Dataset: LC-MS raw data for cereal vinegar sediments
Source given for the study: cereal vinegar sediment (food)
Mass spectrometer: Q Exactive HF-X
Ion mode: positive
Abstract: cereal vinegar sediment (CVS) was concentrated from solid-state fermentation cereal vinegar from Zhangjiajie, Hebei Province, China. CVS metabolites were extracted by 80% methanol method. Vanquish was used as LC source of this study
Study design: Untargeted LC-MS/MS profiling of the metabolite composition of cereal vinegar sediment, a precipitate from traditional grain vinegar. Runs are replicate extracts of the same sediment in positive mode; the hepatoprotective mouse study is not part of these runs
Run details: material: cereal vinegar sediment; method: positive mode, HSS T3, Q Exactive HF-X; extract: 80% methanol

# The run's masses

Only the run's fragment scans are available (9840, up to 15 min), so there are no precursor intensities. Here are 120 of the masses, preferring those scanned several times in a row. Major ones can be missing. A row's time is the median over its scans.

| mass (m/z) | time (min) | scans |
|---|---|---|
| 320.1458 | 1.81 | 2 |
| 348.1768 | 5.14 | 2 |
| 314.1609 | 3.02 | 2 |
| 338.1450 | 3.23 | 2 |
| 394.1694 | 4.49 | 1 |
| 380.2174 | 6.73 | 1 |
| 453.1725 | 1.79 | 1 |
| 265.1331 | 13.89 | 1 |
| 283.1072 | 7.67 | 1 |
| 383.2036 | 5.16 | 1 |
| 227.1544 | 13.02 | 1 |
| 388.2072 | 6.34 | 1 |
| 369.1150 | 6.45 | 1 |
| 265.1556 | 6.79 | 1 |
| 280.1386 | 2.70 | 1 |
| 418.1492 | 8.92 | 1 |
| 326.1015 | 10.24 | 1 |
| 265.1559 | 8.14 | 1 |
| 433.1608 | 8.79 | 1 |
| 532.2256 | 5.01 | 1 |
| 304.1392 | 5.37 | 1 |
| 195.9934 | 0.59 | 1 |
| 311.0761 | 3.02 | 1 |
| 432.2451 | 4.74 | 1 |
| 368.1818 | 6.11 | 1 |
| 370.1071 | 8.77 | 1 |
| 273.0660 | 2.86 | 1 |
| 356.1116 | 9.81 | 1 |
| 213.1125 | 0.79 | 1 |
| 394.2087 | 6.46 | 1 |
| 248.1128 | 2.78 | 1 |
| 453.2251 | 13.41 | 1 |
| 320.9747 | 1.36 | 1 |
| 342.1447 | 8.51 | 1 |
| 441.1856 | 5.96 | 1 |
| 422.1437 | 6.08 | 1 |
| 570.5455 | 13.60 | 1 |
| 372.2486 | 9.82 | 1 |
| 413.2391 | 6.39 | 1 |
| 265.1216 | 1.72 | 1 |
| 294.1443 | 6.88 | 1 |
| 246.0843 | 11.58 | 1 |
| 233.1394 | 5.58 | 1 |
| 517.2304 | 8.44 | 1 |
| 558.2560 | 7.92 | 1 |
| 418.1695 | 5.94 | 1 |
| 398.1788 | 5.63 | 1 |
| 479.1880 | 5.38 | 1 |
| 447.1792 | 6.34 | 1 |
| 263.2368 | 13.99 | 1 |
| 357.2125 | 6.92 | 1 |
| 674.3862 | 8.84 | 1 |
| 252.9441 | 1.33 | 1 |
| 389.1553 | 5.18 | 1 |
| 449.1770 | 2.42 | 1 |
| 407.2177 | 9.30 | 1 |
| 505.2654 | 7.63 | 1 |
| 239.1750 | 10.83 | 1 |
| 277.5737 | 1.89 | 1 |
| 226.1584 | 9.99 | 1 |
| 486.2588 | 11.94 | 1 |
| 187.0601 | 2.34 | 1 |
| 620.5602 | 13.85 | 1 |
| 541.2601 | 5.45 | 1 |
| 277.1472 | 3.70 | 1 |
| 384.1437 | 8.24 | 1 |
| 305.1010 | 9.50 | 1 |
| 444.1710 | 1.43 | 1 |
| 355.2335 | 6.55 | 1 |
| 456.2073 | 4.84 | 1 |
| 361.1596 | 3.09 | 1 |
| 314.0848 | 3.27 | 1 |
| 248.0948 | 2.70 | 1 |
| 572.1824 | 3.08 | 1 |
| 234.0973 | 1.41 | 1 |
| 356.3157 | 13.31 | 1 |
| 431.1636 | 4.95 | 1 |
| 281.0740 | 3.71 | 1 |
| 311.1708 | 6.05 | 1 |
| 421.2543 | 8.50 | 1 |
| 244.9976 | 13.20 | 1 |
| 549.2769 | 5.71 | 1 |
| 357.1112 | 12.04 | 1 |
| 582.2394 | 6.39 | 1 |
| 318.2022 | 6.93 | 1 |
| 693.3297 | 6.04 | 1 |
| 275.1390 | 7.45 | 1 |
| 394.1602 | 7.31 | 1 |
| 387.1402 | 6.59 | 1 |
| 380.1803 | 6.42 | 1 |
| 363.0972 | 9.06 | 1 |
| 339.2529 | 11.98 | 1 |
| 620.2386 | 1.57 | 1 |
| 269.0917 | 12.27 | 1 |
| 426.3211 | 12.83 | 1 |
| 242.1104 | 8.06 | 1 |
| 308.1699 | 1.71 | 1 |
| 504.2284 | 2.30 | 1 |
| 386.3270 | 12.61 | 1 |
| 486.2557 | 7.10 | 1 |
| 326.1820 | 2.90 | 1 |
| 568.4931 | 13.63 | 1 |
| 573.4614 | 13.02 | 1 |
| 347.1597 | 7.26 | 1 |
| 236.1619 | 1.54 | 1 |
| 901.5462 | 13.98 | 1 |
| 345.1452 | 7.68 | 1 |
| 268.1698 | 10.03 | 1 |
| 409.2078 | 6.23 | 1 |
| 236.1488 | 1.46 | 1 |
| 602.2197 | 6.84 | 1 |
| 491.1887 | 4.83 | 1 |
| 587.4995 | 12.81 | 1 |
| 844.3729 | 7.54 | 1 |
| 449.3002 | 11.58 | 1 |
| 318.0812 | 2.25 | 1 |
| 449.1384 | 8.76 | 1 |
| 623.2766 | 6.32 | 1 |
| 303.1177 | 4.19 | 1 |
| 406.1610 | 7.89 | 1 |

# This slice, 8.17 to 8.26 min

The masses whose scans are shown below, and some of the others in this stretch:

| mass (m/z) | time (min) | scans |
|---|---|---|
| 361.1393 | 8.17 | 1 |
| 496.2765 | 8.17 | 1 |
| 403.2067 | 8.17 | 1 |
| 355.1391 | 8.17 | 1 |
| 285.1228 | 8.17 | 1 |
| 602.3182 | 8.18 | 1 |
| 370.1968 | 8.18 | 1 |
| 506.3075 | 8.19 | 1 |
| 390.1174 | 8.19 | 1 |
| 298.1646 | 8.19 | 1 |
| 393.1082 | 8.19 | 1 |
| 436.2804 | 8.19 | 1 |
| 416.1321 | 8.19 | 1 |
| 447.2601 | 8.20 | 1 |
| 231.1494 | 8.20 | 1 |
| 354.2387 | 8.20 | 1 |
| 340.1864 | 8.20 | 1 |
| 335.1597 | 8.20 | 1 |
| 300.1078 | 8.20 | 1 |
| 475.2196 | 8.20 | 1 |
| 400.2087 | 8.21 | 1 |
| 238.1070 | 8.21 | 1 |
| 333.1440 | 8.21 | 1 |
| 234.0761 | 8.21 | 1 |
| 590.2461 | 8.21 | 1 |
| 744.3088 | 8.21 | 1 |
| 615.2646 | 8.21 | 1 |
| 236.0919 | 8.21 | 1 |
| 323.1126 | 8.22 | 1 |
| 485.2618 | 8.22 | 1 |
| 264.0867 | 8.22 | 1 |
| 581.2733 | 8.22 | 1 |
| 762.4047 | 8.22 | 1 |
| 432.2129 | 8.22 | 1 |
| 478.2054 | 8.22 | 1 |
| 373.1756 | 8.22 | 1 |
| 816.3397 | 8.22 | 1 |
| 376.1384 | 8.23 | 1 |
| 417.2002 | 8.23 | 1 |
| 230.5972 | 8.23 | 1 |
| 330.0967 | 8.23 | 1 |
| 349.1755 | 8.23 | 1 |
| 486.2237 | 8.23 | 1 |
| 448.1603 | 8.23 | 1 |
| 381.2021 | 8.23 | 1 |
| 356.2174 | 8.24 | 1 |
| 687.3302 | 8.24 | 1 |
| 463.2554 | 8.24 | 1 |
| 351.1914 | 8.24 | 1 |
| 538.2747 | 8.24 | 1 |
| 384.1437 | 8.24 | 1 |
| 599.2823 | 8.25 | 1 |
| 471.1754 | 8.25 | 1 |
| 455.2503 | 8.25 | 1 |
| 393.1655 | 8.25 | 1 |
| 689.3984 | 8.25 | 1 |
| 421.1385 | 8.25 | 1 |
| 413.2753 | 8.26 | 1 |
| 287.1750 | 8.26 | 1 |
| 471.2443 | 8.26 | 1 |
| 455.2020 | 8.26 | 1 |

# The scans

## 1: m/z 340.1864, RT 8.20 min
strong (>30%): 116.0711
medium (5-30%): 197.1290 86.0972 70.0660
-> Tentatively CCC(C)C(NC(=O)C1CCC(=O)N1)C(=O)N1CCCC1C(=O)O or a related isomer (C16H25N3O5, [M+H]+).
Fragment ions:
m/z 197.1290 C10H17N2O2+
m/z 116.0711 C5H10NO2+
m/z 86.0972 C5H12N+
m/z 70.0660 C4H8N+

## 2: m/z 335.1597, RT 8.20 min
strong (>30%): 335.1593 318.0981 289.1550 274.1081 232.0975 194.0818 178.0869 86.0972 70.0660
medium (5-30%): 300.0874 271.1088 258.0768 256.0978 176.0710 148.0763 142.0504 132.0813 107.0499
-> Neutral losses: CH2O2 to 289.1550, C8H13NO5 to 132.0813. Small ions: 142.0504 C6H8NO3+, 132.0813 C9H10N+, 107.0499 C7H7O+, 86.0972 C5H12N+, 70.0660 C4H8N+. Commonly read as 86.0972 (leucine or isoleucine immonium), 70.0660 (proline immonium), though other structures fit. No confident formula. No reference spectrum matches.

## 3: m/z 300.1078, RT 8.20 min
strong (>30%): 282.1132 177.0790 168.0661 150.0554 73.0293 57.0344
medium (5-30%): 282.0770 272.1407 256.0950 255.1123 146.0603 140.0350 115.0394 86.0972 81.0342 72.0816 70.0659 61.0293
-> C13H18NO7+; most likely C13H17NO7 as [M+H]+. No structure assigned.
Fragment ions:
m/z 177.0790 C10H11NO2+•
m/z 168.0661 C8H10NO3+
m/z 150.0554 C8H8NO2+
m/z 146.0603 C9H8NO+
m/z 140.0350 C6H6NO3+
m/z 115.0394 C5H7O3+
m/z 86.0972 C5H12N+
m/z 81.0342 C5H5O+
m/z 73.0293 C3H5O2+
m/z 72.0816 C4H10N+
m/z 70.0659 C4H8N+
m/z 61.0293 C2H5O2+
m/z 57.0344 C3H5O+

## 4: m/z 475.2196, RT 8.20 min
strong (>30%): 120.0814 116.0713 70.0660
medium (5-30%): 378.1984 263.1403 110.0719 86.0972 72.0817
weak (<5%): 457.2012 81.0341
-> Small ions: 120.0814 C8H10N+, 116.0713 C5H10NO2+, 110.0719 C5H8N3+, 86.0972 C5H12N+, 70.0660 C4H8N+. Commonly read as 120.0814 (phenylalanine immonium), 86.0972 (leucine or isoleucine immonium), 70.0660 (proline immonium), though other structures fit. No confident formula. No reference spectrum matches.

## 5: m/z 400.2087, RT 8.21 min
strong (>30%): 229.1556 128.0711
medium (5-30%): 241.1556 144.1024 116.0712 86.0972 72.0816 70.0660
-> Small ions: 144.1024 C7H14NO2+, 128.0711 C6H10NO2+, 116.0712 C5H10NO2+, 86.0972 C5H12N+, 72.0816 C4H10N+, 70.0660 C4H8N+. Commonly read as 70.0660 (proline immonium), though other structures fit. No confident formula. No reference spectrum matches.

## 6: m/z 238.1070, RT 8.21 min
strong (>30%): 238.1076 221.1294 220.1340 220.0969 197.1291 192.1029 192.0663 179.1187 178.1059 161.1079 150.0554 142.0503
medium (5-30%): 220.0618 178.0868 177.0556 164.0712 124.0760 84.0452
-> Best ion formula, uncertain: C12H16NO4+.
Fragment ions:
m/z 238.1076 C12H16NO4+ (precursor)
m/z 220.0969 C12H14NO3+
m/z 192.1029 C11H14NO2+
m/z 192.0663 C10H10NO3+
m/z 178.0868 C10H12NO2+
m/z 177.0556 C10H9O3+
m/z 164.0712 C9H10NO2+
m/z 150.0554 C8H8NO2+
m/z 142.0503 C6H8NO3+
m/z 124.0760 C7H10NO+
m/z 84.0452 C4H6NO+

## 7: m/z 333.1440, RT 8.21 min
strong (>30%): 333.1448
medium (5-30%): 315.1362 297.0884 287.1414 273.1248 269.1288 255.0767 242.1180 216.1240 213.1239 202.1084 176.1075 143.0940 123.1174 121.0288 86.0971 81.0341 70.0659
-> C17H21N2O5+; most likely C17H20N2O5 as [M+H]+. No structure assigned. This scan alone may not settle the call.
Fragment ions:
m/z 333.1448 C17H21N2O5+ (precursor)
m/z 315.1362 C17H19N2O4+
m/z 273.1248 C15H17N2O3+
m/z 269.1288 C16H17N2O2+
m/z 255.0767 C14H11N2O3+
m/z 242.1180 C15H16NO2+
m/z 213.1239 C10H17N2O3+
m/z 202.1084 C9H16NO4+
m/z 176.1075 C11H14NO+
m/z 123.1174 C9H15+
m/z 121.0288 C7H5O2+
m/z 86.0971 C5H12N+
m/z 81.0341 C5H5O+
m/z 70.0659 C4H8N+

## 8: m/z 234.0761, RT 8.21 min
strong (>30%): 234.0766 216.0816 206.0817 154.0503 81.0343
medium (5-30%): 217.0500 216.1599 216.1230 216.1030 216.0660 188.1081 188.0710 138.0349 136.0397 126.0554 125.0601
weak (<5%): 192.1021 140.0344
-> C12H12NO4+; most likely C12H11NO4 as [M+H]+. No structure assigned.
Fragment ions:
m/z 234.0766 C12H12NO4+ (precursor)
m/z 217.0500 C12H9O4+
m/z 216.0660 C12H10NO3+
m/z 206.0817 C11H12NO3+
m/z 188.0710 C11H10NO2+
m/z 154.0503 C7H8NO3+
m/z 140.0344 C6H6NO3+
m/z 136.0397 C7H6NO2+
m/z 126.0554 C6H8NO2+
m/z 125.0601 C7H9O2+
m/z 81.0343 C5H5O+

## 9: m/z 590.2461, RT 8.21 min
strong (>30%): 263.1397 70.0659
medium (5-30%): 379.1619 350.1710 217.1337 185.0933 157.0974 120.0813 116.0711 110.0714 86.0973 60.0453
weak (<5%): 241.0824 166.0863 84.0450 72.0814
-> C27H36N5O10+; most likely C27H35N5O10 as [M+H]+. No structure assigned.
Fragment ions:
m/z 263.1397 C14H19N2O3+
m/z 241.0824 C10H13N2O5+
m/z 217.1337 C13H17N2O+
m/z 185.0933 C8H13N2O3+
m/z 166.0863 C9H12NO2+
m/z 157.0974 C7H13N2O2+
m/z 120.0813 C8H10N+
m/z 116.0711 C5H10NO2+
m/z 110.0714 C5H8N3+
m/z 86.0973 C5H12N+
m/z 84.0450 C4H6NO+
m/z 72.0814 C4H10N+
m/z 70.0659 C4H8N+
m/z 60.0453 C2H6NO+
Candidates for C27H35N5O10 [M+H]+, with the chance of each:
O=C(O)CCC(NC(=O)C1CCC(=O)N1)C(=O)NC(CO)C(=O)N1CCCC1C(=O)NC(Cc1ccccc1)C(=O)O (in silico), p=10%
not listed, p=90%

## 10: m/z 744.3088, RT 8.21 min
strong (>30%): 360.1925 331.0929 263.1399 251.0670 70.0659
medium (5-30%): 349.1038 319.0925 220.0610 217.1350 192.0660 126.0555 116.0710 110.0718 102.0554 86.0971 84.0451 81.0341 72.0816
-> Small ions: 126.0555 C6H8NO2+, 116.0710 C5H10NO2+, 110.0718 C5H8N3+, 102.0554 C4H8NO2+, 86.0971 C5H12N+, 84.0451 C4H6NO+, 81.0341 C5H5O+, 72.0816 C4H10N+, 70.0659 C4H8N+. Commonly read as 86.0971 (leucine or isoleucine immonium), 70.0659 (proline immonium), though other structures fit. No confident formula. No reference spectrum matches.

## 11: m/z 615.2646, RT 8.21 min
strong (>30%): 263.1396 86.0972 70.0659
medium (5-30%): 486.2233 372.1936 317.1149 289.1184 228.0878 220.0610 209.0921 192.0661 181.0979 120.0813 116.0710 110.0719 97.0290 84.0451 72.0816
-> Small ions: 120.0813 C8H10N+, 116.0710 C5H10NO2+, 110.0719 C5H8N3+, 97.0290 C5H5O2+, 86.0972 C5H12N+, 84.0451 C4H6NO+, 72.0816 C4H10N+, 70.0659 C4H8N+. Commonly read as 86.0972 (leucine or isoleucine immonium), 70.0659 (proline immonium), though other structures fit. No confident formula. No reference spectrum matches.

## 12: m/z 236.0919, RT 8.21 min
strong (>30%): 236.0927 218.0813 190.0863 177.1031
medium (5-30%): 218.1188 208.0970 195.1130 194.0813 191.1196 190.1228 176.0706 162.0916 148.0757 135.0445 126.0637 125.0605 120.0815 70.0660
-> Composition C12H14NO4+; not identified further.
Fragment ions:
m/z 236.0927 C12H14NO4+ (precursor)
m/z 218.0813 C12H12NO3+
m/z 208.0970 C11H14NO3+
m/z 194.0813 C10H12NO3+
m/z 190.0863 C11H12NO2+
m/z 176.0706 C10H10NO2+
m/z 162.0916 C10H12NO+
m/z 148.0757 C9H10NO+
m/z 135.0445 C8H7O2+
m/z 125.0605 C7H9O2+
m/z 120.0815 C8H10N+
m/z 70.0660 C4H8N+

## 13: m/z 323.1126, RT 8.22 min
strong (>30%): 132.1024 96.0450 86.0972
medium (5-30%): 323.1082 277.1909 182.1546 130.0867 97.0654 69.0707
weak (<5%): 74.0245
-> Small ions: 132.1024 C6H14NO2+, 130.0867 C6H12NO2+, 97.0654 C6H9O+, 96.0450 C5H6NO+, 86.0972 C5H12N+, 69.0707 C5H9+. Commonly read as 86.0972 (leucine or isoleucine immonium), though other structures fit. No confident formula. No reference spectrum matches.

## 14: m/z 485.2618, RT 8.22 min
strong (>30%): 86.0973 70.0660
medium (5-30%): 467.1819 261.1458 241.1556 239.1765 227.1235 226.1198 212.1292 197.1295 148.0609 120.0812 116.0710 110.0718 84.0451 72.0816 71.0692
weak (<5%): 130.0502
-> Small ions: 148.0609 C5H10NO4+, 120.0812 C8H10N+, 116.0710 C5H10NO2+, 110.0718 C5H8N3+, 86.0973 C5H12N+, 84.0451 C4H6NO+, 72.0816 C4H10N+, 70.0660 C4H8N+. Commonly read as 86.0973 (leucine or isoleucine immonium), 70.0660 (proline immonium), though other structures fit. No confident formula. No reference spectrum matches.

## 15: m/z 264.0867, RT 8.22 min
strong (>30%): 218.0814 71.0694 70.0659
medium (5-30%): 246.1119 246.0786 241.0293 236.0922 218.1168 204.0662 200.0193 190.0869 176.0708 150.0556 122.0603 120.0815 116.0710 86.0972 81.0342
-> Composition C13H14NO5+; not identified further.
Fragment ions:
m/z 236.0922 C12H14NO4+
m/z 218.0814 C12H12NO3+
m/z 204.0662 C11H10NO3+
m/z 190.0869 C11H12NO2+
m/z 176.0708 C10H10NO2+
m/z 150.0556 C8H8NO2+
m/z 122.0603 C7H8NO+
m/z 120.0815 C8H10N+
m/z 116.0710 C5H10NO2+
m/z 81.0342 C5H5O+
m/z 70.0659 C4H8N+

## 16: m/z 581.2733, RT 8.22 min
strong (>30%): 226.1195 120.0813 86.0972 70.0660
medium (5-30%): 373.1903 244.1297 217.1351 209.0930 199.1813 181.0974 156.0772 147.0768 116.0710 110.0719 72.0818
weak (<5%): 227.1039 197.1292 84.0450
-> Small ions: 156.0772 C6H10N3O2+, 147.0768 C5H11N2O3+, 120.0813 C8H10N+, 116.0710 C5H10NO2+, 110.0719 C5H8N3+, 86.0972 C5H12N+, 70.0660 C4H8N+. Commonly read as 120.0813 (phenylalanine immonium), 86.0972 (leucine or isoleucine immonium), 70.0660 (proline immonium), though other structures fit. No confident formula. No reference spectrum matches.

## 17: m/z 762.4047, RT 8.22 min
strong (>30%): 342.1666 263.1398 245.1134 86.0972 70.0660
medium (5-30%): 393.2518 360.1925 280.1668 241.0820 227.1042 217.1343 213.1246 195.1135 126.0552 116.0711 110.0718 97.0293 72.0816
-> Small ions: 126.0552 C6H8NO2+, 116.0711 C5H10NO2+, 110.0718 C5H8N3+, 97.0293 C5H5O2+, 86.0972 C5H12N+, 72.0816 C4H10N+, 70.0660 C4H8N+. Commonly read as 86.0972 (leucine or isoleucine immonium), 70.0660 (proline immonium), though other structures fit. No confident formula. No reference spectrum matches.

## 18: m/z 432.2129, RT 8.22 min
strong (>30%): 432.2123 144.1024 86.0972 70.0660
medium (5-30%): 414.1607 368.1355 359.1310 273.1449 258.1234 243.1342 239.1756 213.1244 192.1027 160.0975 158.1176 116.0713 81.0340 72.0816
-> Small ions: 160.0975 C7H14NO3+, 144.1024 C7H14NO2+, 116.0713 C5H10NO2+, 86.0972 C5H12N+, 81.0340 C5H5O+, 72.0816 C4H10N+, 70.0660 C4H8N+. Commonly read as 86.0972 (leucine or isoleucine immonium), 70.0660 (proline immonium), though other structures fit. Candidate ion formulas, none certain: C22H30N3O6+ 0.46. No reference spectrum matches.

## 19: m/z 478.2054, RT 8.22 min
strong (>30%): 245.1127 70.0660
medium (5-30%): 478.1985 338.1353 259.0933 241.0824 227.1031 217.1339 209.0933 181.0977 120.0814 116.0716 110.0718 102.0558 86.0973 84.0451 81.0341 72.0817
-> Small ions: 120.0814 C8H10N+, 116.0716 C5H10NO2+, 110.0718 C5H8N3+, 102.0558 C4H8NO2+, 86.0973 C5H12N+, 84.0451 C4H6NO+, 81.0341 C5H5O+, 70.0660 C4H8N+. Commonly read as 120.0814 (phenylalanine immonium), 86.0973 (leucine or isoleucine immonium), 70.0660 (proline immonium), though other structures fit. No confident formula. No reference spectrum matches.

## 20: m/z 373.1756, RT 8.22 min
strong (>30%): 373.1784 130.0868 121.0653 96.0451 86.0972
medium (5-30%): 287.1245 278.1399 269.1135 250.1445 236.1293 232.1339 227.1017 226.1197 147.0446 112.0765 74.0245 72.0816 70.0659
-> Best ion formula, uncertain: C20H25N2O5+.
Fragment ions:
m/z 373.1784 C20H25N2O5+ (precursor)
m/z 278.1399 C15H20NO4+
m/z 269.1135 C12H17N2O5+
m/z 250.1445 C14H20NO3+
m/z 236.1293 C13H18NO3+
m/z 232.1339 C14H18NO2+
m/z 147.0446 C9H7O2+
m/z 130.0868 C6H12NO2+
m/z 121.0653 C8H9O+
m/z 112.0765 C6H10NO+
m/z 96.0451 C5H6NO+
m/z 86.0972 C5H12N+
m/z 74.0245 C2H4NO2+
m/z 72.0816 C4H10N+
m/z 70.0659 C4H8N+

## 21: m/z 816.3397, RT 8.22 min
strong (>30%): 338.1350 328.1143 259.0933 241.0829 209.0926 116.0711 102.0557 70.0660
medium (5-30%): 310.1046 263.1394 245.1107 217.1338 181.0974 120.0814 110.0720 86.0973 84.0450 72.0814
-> Small ions: 120.0814 C8H10N+, 116.0711 C5H10NO2+, 110.0720 C5H8N3+, 102.0557 C4H8NO2+, 86.0973 C5H12N+, 84.0450 C4H6NO+, 72.0814 C4H10N+, 70.0660 C4H8N+. Commonly read as 120.0814 (phenylalanine immonium), 110.0720 (histidine immonium), 86.0973 (leucine or isoleucine immonium), though other structures fit. No confident formula. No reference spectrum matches.

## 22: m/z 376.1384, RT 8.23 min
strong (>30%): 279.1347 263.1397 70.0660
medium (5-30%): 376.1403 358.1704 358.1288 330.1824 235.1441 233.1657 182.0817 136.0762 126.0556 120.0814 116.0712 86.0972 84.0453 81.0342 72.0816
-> Small ions: 136.0762 C8H10NO+, 126.0556 C6H8NO2+, 120.0814 C8H10N+, 116.0712 C5H10NO2+, 86.0972 C5H12N+, 84.0453 C4H6NO+, 81.0342 C5H5O+, 72.0816 C4H10N+, 70.0660 C4H8N+. Commonly read as 136.0762 (tyrosine immonium), 120.0814 (phenylalanine immonium), 86.0972 (leucine or isoleucine immonium), though other structures fit. No confident formula. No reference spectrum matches.

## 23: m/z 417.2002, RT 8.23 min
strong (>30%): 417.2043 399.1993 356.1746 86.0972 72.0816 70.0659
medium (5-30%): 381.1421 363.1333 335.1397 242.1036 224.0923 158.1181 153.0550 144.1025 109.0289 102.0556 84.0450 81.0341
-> Small ions: 158.1181 C8H16NO2+, 153.0550 C8H9O3+, 144.1025 C7H14NO2+, 109.0289 C6H5O2+, 102.0556 C4H8NO2+, 86.0972 C5H12N+, 84.0450 C4H6NO+, 81.0341 C5H5O+, 72.0816 C4H10N+, 70.0659 C4H8N+. Commonly read as 86.0972 (leucine or isoleucine immonium), 84.0450 (glutamate or glutamine fragment), 70.0659 (proline immonium), though other structures fit. No confident formula. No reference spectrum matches.

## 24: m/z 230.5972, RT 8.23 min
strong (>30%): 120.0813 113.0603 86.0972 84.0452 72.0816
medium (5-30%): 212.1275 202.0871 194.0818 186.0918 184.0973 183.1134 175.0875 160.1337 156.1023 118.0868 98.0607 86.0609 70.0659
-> No confident formula. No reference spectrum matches.

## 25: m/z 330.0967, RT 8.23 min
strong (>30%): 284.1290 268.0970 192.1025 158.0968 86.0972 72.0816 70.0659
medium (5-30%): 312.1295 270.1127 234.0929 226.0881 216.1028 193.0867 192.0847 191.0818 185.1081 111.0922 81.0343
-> Best ion formula, uncertain: C17H16NO6+. This ion alone may not settle the call.

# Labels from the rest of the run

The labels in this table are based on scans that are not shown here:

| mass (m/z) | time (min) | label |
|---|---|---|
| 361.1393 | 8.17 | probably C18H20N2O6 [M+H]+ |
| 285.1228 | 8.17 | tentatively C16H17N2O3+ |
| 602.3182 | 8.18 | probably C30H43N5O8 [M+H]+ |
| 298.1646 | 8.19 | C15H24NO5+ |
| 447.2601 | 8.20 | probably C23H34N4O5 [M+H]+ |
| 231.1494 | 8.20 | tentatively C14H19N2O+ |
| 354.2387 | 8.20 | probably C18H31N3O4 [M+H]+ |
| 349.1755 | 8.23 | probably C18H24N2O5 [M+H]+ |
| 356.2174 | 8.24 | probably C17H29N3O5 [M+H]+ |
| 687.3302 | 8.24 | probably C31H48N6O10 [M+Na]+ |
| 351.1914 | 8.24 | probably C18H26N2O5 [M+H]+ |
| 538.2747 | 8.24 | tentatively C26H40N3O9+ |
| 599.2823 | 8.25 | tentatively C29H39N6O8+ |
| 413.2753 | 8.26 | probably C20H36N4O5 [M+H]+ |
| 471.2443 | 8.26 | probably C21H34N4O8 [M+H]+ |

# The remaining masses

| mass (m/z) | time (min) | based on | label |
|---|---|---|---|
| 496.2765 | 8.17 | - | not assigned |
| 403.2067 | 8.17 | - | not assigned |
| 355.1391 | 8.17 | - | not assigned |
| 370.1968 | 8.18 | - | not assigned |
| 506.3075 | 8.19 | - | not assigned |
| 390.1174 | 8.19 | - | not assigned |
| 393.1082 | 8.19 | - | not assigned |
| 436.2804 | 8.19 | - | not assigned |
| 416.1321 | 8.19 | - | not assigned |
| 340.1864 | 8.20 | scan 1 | tentatively CCC(C)C(NC(=O)C1CCC(=O)N1)C(=O)N1CCCC1C(=O)O or an isomer, C16H25N3O5 [M+H]+ |
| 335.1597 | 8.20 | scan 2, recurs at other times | not assigned (perhaps background, or a peak's tail) |
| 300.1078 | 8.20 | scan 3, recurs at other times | probably C13H17NO7 [M+H]+ (perhaps background, or a peak's tail) |
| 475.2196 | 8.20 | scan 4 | not assigned |
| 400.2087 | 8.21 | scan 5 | not assigned |
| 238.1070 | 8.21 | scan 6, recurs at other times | tentatively C12H16NO4+ (perhaps background, or a peak's tail) |
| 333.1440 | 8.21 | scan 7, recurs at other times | probably C17H20N2O5 [M+H]+ (perhaps background, or a peak's tail) |
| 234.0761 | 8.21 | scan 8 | probably C12H11NO4 [M+H]+ |
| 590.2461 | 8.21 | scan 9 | probably C27H35N5O10 [M+H]+ |
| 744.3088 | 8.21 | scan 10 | not assigned |
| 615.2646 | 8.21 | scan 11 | not assigned |
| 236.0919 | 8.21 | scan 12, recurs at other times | C12H14NO4+ (perhaps background, or a peak's tail) |
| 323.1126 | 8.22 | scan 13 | not assigned |
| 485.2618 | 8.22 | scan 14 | not assigned |
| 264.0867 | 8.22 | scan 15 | C13H14NO5+ |
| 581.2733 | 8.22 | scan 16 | not assigned |
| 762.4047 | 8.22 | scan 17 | not assigned |
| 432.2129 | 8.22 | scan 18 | not assigned |
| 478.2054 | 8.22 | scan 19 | not assigned |
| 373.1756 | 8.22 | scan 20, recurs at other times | tentatively C20H25N2O5+ (perhaps background, or a peak's tail) |
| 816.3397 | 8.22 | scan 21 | not assigned |
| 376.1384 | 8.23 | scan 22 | not assigned |
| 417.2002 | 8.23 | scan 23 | not assigned |
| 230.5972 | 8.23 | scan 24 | not assigned |
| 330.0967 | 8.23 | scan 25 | tentatively C17H16NO6+ |
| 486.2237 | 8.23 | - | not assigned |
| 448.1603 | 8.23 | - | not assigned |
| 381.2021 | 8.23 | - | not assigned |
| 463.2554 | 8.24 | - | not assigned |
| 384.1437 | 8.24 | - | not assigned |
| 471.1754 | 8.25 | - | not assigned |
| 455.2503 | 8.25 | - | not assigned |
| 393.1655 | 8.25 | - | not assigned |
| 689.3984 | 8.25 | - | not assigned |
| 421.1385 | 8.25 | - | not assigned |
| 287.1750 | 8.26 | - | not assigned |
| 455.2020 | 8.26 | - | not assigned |